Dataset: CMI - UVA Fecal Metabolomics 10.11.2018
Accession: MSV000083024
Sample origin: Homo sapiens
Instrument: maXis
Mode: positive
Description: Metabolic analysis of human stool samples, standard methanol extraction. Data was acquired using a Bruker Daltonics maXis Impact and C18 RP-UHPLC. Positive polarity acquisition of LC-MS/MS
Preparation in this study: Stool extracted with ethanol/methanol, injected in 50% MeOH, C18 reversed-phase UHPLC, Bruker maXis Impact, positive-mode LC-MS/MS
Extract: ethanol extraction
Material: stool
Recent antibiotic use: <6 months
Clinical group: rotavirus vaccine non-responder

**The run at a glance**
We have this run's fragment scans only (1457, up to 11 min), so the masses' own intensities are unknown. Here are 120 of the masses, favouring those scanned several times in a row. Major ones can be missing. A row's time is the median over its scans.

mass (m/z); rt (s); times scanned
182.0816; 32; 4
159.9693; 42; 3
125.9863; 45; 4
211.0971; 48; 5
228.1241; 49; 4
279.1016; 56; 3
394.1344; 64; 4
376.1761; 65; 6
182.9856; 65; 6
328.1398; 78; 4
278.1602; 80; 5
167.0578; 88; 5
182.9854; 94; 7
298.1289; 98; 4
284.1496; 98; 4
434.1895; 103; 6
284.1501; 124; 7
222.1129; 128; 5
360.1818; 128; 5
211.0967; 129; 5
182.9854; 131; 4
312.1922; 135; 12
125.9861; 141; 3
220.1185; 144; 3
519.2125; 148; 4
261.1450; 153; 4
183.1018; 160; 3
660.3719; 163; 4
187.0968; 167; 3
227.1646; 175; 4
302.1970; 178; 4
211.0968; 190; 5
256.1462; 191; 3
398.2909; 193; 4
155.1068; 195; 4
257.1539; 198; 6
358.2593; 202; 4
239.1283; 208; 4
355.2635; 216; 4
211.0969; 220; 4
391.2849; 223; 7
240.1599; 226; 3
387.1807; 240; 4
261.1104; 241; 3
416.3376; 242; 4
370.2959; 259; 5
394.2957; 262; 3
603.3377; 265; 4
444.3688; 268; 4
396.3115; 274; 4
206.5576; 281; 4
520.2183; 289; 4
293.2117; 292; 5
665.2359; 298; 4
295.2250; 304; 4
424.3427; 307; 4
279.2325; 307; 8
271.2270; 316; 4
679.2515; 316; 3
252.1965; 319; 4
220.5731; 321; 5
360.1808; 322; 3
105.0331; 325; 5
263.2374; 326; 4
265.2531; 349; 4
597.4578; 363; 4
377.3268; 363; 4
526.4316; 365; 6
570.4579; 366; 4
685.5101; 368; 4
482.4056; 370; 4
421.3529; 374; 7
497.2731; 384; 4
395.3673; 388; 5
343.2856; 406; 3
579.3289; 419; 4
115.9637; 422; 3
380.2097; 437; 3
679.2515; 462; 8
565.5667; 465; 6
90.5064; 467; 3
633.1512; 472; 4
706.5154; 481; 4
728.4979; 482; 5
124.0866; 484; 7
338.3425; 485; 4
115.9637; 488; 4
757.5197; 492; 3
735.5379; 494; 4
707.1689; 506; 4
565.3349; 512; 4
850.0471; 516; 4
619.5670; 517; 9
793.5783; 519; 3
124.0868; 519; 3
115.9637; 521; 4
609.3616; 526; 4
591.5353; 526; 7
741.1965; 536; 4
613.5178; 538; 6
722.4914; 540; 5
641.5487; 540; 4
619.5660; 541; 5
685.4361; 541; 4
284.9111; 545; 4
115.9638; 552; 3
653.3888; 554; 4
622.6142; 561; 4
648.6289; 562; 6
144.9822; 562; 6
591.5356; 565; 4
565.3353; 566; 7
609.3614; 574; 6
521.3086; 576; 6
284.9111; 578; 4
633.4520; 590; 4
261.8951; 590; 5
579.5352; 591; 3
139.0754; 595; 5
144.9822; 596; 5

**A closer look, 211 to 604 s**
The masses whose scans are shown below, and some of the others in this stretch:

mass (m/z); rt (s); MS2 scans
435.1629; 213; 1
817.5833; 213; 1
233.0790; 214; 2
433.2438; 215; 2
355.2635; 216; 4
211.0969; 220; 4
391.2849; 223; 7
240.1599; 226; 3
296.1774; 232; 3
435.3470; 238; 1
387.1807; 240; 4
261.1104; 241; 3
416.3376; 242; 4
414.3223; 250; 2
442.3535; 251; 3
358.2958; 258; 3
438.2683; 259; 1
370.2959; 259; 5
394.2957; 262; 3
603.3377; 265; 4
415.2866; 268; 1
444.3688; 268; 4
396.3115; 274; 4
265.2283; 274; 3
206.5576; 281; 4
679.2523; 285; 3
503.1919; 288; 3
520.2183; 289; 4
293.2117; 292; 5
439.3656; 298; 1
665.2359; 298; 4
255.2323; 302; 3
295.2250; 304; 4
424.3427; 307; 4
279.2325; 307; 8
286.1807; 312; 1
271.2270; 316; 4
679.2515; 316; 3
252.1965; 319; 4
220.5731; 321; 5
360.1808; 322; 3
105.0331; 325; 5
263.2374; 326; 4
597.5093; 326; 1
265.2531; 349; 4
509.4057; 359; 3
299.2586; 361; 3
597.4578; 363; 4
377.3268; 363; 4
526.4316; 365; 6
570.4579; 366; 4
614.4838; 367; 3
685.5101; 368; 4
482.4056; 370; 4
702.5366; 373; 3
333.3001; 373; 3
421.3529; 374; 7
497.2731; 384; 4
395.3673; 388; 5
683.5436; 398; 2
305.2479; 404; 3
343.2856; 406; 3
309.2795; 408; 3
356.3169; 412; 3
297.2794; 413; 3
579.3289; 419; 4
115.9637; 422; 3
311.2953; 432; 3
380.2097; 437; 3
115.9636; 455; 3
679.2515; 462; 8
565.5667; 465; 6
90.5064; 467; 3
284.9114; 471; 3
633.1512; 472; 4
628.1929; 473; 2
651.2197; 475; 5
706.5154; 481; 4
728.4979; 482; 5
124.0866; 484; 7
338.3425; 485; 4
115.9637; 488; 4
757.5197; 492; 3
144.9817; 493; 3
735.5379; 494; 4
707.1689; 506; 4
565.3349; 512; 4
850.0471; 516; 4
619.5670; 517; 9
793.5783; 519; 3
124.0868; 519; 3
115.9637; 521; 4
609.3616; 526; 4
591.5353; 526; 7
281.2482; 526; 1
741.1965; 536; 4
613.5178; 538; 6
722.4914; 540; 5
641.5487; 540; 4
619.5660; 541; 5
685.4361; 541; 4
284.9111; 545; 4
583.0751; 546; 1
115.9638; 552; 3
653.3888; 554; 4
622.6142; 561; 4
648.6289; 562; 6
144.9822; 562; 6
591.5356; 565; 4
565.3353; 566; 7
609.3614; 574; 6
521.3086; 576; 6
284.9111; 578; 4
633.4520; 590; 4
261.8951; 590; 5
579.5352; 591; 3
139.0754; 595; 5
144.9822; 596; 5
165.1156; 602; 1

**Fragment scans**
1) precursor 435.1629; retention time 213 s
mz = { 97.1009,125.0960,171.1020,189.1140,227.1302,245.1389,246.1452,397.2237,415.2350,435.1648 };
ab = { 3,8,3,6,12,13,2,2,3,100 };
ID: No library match. No formula scored well. Low-mass fragments fit 171.1020 C9H15O3+, 125.0960 C8H13O+, 97.1009 C7H13+.

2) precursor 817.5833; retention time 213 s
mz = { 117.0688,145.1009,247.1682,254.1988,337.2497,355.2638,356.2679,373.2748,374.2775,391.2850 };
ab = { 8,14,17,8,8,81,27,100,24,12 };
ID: Composition C48H81O10+; not identified further. This scan alone may not settle the call. Estimated probability 0.97.
Peaks: m/z 391.2850 C24H39O4+; m/z 373.2748 C24H37O3+; m/z 355.2638 C24H35O2+; m/z 247.1682 C16H23O2+; m/z 145.1009 C11H13+; m/z 117.0688 C9H9+

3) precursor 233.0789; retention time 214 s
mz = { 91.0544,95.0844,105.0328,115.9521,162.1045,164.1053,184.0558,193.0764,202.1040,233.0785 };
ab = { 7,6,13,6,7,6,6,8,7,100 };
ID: Ion formula probably C11H14NaO4+.

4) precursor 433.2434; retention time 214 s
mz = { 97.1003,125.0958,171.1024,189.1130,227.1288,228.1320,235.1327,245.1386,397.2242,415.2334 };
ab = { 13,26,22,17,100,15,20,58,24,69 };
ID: Ion formula probably C21H37O9+. This scan alone may not settle the call.

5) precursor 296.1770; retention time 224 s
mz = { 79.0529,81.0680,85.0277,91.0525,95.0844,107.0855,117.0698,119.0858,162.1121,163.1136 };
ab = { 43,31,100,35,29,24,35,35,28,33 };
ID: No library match. No formula scored well. Low-mass fragments fit 119.0858 C9H11+, 117.0698 C9H9+, 107.0855 C8H11+, 85.0277 C4H5O2+.

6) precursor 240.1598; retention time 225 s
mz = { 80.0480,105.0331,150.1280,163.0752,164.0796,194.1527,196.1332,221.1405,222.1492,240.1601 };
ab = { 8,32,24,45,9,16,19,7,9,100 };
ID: Composition C13H22NO3+; not identified further. Estimated probability 0.99.
Peaks: m/z 240.1601 precursor; m/z 222.1492 C13H20NO2+ (loss of H2O); m/z 196.1332 C11H18NO2+ (loss of C2H4O); m/z 194.1527 C12H20NO+ (loss of CH2O2); m/z 163.0752 C10H11O2+; m/z 150.1280 C10H16N+ (loss of C3H6O3); m/z 105.0331 C7H5O+

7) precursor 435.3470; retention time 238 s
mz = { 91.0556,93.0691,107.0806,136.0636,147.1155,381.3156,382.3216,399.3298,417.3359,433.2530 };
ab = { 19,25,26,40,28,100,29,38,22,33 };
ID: Composition C27H47O4+; not identified further.

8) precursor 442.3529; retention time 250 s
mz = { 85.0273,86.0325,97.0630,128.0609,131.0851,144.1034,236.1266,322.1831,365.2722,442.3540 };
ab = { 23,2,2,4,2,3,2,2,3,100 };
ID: Ion formula probably C25H48NO5+.

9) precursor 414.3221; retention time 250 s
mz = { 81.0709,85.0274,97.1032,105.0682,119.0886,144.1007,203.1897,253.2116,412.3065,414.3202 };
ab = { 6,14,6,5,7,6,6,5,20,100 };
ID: [M+H]+ of CAR 16:1;O, C23H43NO5 (rule-based lipid annotation).
Peaks: m/z 414.3202 precursor; m/z 85.0274 C4H5O2+

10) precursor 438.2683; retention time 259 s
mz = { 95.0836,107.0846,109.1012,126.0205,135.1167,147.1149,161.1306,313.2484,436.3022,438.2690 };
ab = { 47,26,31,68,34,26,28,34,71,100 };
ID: Ion formula probably C24H40NO4S+.

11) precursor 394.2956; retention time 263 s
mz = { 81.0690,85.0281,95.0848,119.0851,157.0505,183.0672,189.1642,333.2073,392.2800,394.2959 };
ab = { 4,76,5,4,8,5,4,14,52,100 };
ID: Composition C23H40NO4+; not identified further. Estimated probability 1.00. Class: Fatty Acyls.
Peaks: m/z 394.2959 precursor; m/z 189.1642 C14H21+; m/z 119.0851 C9H11+; m/z 95.0848 C7H11+; m/z 85.0281 C4H5O2+; m/z 81.0690 C6H9+

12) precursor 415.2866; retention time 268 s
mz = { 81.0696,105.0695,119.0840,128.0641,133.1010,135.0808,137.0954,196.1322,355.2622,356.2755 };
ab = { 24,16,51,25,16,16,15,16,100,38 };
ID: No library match. No formula scored well. Low-mass fragments fit 135.0808 C9H11O+, 133.1010 C10H13+, 105.0695 C8H9+, 81.0696 C6H9+.

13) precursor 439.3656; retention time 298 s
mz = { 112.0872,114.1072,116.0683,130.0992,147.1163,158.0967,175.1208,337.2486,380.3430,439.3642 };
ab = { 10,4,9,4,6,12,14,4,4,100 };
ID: Ion formula probably C24H47N4O3+. This scan alone may not settle the call.

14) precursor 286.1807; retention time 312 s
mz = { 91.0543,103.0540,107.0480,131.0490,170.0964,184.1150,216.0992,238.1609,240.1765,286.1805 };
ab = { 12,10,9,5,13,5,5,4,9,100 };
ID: Ion C18H24NO2+, likely [M+H]+ of C18H23NO2; structure open.

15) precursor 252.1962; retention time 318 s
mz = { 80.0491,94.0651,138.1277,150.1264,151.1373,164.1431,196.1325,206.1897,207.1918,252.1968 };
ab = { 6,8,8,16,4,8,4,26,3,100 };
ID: Composition C15H26NO2+; not identified further. Estimated probability 1.00.
Peaks: m/z 252.1968 precursor; m/z 206.1897 C14H24N+ (loss of CH2O2); m/z 196.1325 C11H18NO2+ (loss of C4H8); m/z 164.1431 C11H18N+ (loss of C4H8O2); m/z 138.1277 C9H16N+; m/z 94.0651 C6H8N+; m/z 80.0491 C5H6N+

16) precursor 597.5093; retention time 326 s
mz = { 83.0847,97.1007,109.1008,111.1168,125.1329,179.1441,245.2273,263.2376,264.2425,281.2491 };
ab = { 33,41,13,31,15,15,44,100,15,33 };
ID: Composition C36H69O6+; not identified further. Estimated probability 0.99. Class: Fatty Acyls.
Peaks: m/z 263.2376 C18H31O+; m/z 125.1329 C9H17+; m/z 111.1168 C8H15+; m/z 109.1008 C8H13+; m/z 97.1007 C7H13+; m/z 83.0847 C6H11+

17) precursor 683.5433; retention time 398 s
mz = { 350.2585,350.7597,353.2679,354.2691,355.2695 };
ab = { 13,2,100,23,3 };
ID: Composition C38H76NaO8+; not identified further. Estimated probability 0.99.
Peaks: m/z 353.2679 C21H37O4+

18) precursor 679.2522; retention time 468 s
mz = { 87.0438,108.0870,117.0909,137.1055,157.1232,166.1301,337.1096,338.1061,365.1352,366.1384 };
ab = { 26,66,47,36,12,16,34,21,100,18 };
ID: Ion formula probably C36H35N6O8+. Estimated probability 0.55.
Peaks: m/z 337.1096 C9H17N6O8+; m/z 117.0909 C6H13O2+; m/z 87.0438 C4H7O2+

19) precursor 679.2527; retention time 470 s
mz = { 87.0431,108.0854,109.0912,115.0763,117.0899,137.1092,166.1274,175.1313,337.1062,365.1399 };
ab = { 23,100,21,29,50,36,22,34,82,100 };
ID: Ion formula probably C36H35N6O8+. This scan alone may not settle the call. Estimated probability 0.80.
Peaks: m/z 337.1062 C20H17O5+; m/z 117.0899 C6H13O2+; m/z 87.0431 C4H7O2+

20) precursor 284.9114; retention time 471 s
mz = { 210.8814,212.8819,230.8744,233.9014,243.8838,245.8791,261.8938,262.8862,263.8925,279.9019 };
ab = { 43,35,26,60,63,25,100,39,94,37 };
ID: Likely inorganic or metal-containing ion. Estimated probability 0.65.

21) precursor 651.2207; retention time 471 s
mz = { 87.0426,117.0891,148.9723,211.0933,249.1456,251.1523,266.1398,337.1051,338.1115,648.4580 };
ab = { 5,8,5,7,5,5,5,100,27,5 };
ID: Ion formula probably C36H36NaO10+. Estimated probability 0.71.
Peaks: m/z 338.1115 C18H19NaO5+•; m/z 249.1456 C13H22NaO3+; m/z 211.0933 C9H16NaO4+

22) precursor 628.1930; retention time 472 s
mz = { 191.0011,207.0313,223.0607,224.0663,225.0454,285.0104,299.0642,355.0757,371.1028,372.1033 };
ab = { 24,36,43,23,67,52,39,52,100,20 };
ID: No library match. No formula scored well.

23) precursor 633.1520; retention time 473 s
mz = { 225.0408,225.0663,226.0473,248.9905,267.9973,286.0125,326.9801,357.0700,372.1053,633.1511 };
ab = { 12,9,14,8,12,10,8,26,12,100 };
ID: Ion formula probably C33H31Cl2N4O3S+. This scan alone may not settle the call. Estimated probability 0.70.
Peaks: m/z 633.1511 precursor; m/z 326.9801 C18H9Cl2S+; m/z 286.0125 C14H7ClN2O3+•; m/z 267.9973 C15H7ClNS+; m/z 248.9905 C10H11Cl2OS+; m/z 226.0473 C11H6N4O2+•

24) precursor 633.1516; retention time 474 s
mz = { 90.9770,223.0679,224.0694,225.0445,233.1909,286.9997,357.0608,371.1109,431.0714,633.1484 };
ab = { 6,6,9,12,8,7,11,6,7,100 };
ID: Ion formula probably C33H31Cl2N4O3S+. This scan alone may not settle the call. Estimated probability 0.73.
Peaks: m/z 633.1484 precursor; m/z 224.0694 C14H10NO2+

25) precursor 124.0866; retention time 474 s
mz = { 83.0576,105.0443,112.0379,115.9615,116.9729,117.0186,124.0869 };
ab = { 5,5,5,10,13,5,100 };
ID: Composition C6H10N3+; not identified further. This scan alone may not settle the call.

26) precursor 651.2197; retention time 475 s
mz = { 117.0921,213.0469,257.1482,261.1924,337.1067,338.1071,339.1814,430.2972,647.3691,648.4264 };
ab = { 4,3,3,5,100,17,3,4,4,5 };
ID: Ion formula probably C36H36NaO10+. This scan alone may not settle the call. Estimated probability 0.78.
Peaks: m/z 337.1067 C20H17O5+

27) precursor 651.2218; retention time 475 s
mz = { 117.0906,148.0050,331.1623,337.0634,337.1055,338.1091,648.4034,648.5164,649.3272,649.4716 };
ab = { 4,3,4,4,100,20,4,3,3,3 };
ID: Ion formula probably C36H36NaO10+. This scan alone may not settle the call. Estimated probability 0.78.
Peaks: m/z 117.0906 C6H13O2+

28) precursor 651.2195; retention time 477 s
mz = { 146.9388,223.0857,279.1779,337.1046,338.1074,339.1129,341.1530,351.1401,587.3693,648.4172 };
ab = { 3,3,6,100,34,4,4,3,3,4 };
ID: Ion formula probably C36H36NaO10+. This scan alone may not settle the call. Estimated probability 0.81.
Peaks: m/z 337.1046 C18H18NaO5+

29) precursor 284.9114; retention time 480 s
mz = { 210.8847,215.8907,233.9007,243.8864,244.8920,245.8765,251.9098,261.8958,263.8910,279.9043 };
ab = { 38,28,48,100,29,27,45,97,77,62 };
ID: Likely inorganic or metal-containing ion. Estimated probability 0.65.

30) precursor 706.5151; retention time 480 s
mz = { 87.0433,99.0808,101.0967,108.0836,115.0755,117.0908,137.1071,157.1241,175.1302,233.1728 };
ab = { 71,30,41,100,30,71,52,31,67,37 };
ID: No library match. No formula scored well. Low-mass fragments fit 137.1071 C8H13N2+, 117.0908 C6H13O2+, 115.0755 C6H11O2+, 99.0808 C6H11O+, 87.0433 C4H7O2+.

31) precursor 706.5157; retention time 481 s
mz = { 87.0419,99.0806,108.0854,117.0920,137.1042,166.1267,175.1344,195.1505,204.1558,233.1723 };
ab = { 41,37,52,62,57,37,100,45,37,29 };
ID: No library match. No formula scored well. Low-mass fragments fit 99.0806 C6H11O+.

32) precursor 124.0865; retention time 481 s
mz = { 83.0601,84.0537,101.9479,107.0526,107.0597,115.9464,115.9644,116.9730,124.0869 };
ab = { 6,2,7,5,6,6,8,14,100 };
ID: Ion formula probably C6H10N3+. This scan alone may not settle the call.

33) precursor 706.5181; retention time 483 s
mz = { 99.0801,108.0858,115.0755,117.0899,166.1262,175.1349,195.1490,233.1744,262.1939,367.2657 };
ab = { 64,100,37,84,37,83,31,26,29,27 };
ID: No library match. No formula scored well. Low-mass fragments fit 115.0755 C6H11O2+, 99.0801 C6H11O+.

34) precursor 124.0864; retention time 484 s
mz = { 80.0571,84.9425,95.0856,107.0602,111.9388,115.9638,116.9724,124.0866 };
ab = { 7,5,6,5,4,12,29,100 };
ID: Likely inorganic or metal-containing ion. This scan alone may not settle the call. Estimated probability 0.75.

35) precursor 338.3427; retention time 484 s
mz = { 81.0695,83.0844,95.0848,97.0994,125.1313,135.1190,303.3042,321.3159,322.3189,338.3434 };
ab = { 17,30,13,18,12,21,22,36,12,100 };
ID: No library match. No formula scored well. Mass differences fit NH3 to 321.3159, H2O + NH3 to 303.3042. Low-mass fragments fit 95.0848 C7H11+, 81.0695 C6H9+.

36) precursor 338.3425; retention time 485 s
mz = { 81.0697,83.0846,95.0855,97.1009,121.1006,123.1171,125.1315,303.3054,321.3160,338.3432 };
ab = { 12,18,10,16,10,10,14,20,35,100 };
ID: Tentatively the lipid FA 22:1 amide (C22H43NO, [M+H]+). Estimated probability 0.50.
Peaks: m/z 338.3432 precursor; m/z 321.3160 C22H41O+ (loss of NH3); m/z 303.3054 C22H39+ (loss of H2O + NH3); m/z 125.1315 C9H17+; m/z 123.1171 C9H15+; m/z 121.1006 C9H13+; m/z 97.1009 C7H13+; m/z 95.0855 C7H11+; m/z 83.0846 C6H11+; m/z 81.0697 C6H9+

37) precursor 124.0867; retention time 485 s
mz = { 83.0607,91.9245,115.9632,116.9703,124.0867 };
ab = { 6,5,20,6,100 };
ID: Composition C6H10N3+; not identified further. This scan alone may not settle the call.

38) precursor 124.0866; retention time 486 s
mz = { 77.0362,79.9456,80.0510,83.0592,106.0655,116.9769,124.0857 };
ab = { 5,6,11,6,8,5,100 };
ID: Ion formula probably C6H10N3+. This scan alone may not settle the call.

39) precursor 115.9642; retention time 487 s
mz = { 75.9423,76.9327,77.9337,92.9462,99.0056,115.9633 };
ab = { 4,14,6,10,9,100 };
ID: Likely inorganic or metal-containing ion. Estimated probability 0.65.

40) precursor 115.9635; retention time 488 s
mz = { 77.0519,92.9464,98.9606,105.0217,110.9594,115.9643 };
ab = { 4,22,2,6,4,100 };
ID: Likely inorganic or metal-containing ion. Estimated probability 0.65.

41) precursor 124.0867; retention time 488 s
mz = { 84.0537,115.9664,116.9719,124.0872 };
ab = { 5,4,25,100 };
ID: Ion formula probably C6H10N3+. This scan alone may not settle the call.

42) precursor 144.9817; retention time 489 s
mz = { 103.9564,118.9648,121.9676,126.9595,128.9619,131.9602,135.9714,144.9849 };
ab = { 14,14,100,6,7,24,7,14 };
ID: Likely inorganic or metal-containing ion. Estimated probability 0.80.

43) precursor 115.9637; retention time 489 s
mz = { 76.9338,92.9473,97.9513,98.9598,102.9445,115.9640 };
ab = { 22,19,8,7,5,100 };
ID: Likely inorganic or metal-containing ion. Estimated probability 0.65.

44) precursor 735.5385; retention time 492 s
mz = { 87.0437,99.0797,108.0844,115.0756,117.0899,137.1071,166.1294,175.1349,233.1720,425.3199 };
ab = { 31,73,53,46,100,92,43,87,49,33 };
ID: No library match. No formula scored well. Low-mass fragments fit 137.1071 C8H13N2+, 115.0756 C6H11O2+, 87.0437 C4H7O2+.

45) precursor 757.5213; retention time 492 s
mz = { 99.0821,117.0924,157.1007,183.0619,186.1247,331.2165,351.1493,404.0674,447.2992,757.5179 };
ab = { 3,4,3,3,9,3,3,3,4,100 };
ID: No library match. No formula scored well. Low-mass fragments fit 157.1007 C12H13+.

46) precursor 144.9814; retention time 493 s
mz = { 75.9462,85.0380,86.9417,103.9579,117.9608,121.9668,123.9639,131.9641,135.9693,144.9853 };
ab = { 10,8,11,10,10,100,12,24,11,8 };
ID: Likely inorganic or metal-containing ion. Estimated probability 0.80.

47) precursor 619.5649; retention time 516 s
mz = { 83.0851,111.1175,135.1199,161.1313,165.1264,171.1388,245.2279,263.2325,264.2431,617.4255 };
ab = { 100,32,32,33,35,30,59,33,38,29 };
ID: Ion formula probably C40H75O4+. This scan alone may not settle the call.

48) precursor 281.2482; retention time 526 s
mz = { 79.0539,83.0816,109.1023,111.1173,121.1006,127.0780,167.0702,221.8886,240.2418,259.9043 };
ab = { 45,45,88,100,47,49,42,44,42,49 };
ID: Composition C18H33O2+; not identified further. Much of the strong signal is not assigned to this ion.

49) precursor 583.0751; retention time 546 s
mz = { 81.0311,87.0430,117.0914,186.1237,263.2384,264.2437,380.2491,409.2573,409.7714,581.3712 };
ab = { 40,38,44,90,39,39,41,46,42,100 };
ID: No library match. No formula scored well. Low-mass fragments fit 117.0914 C6H13O2+.

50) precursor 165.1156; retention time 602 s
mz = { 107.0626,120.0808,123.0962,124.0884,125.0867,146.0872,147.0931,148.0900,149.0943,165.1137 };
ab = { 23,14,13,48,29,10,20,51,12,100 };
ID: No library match. No formula scored well. Low-mass fragments fit 120.0808 C8H10N+.

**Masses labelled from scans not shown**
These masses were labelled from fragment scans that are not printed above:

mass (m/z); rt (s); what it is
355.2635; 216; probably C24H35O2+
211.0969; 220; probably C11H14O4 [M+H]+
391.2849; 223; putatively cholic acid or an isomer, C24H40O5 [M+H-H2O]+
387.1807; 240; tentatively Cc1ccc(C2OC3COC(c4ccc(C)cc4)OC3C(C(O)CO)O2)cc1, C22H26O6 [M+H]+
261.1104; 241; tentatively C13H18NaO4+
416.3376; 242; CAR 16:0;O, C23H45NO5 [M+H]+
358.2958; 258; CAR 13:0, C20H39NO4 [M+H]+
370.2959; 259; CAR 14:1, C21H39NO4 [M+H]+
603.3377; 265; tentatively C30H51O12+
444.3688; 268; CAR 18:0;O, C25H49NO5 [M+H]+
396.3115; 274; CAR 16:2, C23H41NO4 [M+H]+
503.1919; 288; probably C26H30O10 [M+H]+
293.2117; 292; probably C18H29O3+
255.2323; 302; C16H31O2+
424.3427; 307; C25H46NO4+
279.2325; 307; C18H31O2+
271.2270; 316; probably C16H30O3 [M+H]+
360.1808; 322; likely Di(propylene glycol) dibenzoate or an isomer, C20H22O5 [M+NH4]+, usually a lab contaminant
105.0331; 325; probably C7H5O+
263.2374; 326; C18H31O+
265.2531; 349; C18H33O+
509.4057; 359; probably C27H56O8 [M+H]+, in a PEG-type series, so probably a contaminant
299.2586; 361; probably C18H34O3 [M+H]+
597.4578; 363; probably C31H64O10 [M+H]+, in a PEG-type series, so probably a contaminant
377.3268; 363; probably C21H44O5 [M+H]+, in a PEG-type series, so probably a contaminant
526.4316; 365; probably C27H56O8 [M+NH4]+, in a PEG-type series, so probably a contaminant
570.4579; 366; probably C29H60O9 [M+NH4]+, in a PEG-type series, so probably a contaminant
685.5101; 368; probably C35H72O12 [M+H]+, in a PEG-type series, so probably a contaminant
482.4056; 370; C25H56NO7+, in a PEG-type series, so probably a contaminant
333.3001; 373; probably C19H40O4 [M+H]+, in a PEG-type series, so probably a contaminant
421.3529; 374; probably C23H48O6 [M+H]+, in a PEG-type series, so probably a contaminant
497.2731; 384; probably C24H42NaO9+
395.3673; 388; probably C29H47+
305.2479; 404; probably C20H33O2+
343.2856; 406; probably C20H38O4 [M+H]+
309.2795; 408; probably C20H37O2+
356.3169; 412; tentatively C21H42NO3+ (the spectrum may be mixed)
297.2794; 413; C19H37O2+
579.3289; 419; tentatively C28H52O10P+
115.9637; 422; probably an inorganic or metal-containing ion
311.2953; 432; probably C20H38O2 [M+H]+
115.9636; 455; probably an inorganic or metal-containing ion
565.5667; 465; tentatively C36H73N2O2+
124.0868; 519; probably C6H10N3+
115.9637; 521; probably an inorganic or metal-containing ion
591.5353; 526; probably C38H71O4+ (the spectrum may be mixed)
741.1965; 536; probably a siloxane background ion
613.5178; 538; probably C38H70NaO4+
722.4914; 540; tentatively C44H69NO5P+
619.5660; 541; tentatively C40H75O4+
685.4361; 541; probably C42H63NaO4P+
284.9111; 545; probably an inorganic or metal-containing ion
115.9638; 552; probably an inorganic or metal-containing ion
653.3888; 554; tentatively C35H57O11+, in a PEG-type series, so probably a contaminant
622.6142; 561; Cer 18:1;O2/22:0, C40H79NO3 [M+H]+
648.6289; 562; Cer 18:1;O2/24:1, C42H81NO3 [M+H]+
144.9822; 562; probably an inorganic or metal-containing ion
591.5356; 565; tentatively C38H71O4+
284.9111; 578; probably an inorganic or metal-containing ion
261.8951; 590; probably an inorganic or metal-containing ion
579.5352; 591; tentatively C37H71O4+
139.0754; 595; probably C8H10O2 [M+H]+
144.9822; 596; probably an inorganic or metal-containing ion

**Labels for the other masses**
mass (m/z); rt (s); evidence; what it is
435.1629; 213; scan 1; not assigned
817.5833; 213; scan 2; probably C48H81O10+
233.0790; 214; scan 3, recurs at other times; tentatively C11H14NaO4+ (perhaps background, or a peak's tail)
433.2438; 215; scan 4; tentatively C21H37O9+
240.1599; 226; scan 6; C13H22NO3+
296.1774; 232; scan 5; not assigned
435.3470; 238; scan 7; probably C27H47O4+
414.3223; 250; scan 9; CAR 16:1;O, C23H43NO5 [M+H]+
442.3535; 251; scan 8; tentatively C25H48NO5+
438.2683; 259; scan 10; tentatively C24H40NO4S+
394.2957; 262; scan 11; C23H40NO4+
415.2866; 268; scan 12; not assigned
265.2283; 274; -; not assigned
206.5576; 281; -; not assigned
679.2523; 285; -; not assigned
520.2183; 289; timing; probably [M+NH4]+ of the molecule that gives 503.1919 (C26H30O10)
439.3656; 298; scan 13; tentatively C24H47N4O3+
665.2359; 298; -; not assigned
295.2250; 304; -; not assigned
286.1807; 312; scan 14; probably C18H23NO2 [M+H]+
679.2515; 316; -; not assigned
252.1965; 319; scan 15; C15H26NO2+
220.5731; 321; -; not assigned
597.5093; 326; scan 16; C36H69O6+
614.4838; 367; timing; probably [M+NH4]+ of the molecule that gives 597.4578 (C31H64O10), in a PEG-type series, so probably a contaminant
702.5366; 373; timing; probably [M+NH4]+ of the molecule that gives 685.5101 (C35H72O12), in a PEG-type series, so probably a contaminant
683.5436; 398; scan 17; C38H76NaO8+
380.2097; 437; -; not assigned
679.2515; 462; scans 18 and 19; tentatively C36H35N6O8+
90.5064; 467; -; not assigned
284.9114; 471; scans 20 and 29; probably an inorganic or metal-containing ion
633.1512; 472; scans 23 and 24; tentatively C33H31Cl2N4O3S+
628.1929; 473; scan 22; not assigned
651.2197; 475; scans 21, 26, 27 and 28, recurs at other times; tentatively C36H36NaO10+ (perhaps background, or a peak's tail)
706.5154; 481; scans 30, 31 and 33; not assigned
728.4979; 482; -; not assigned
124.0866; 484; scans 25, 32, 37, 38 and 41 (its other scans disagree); probably C6H10N3+
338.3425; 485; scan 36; tentatively FA 22:1 amide, C22H43NO [M+H]+, usually a lab contaminant
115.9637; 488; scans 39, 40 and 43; probably an inorganic or metal-containing ion
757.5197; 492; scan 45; not assigned
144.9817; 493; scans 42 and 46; probably an inorganic or metal-containing ion
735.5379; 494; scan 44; not assigned
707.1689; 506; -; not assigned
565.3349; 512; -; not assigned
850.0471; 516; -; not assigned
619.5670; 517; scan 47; tentatively C40H75O4+
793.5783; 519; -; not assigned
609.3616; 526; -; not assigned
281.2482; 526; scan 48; probably C18H33O2+ (the spectrum may be mixed)
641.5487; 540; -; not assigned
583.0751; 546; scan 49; not assigned
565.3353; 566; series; probably an ethoxylated polymer, one of a series with steps of C2H4O
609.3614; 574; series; probably an ethoxylated polymer, one of a series with steps of C2H4O
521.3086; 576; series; probably an ethoxylated polymer, one of a series with steps of C2H4O
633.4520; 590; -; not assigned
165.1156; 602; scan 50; not assigned

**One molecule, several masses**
- At 288 s, 2 masses probably come from one molecule, C26H30O10: 503.1919 [M+H]+ and 520.2183 [M+NH4]+.
- At 363 s, 2 masses probably come from one molecule, C31H64O10, in a PEG-type series, so probably a contaminant: 597.4578 [M+H]+ and 614.4838 [M+NH4]+.
- At 368 s, 2 masses probably come from one molecule, C35H72O12, in a PEG-type series, so probably a contaminant: 685.5101 [M+H]+ and 702.5366 [M+NH4]+.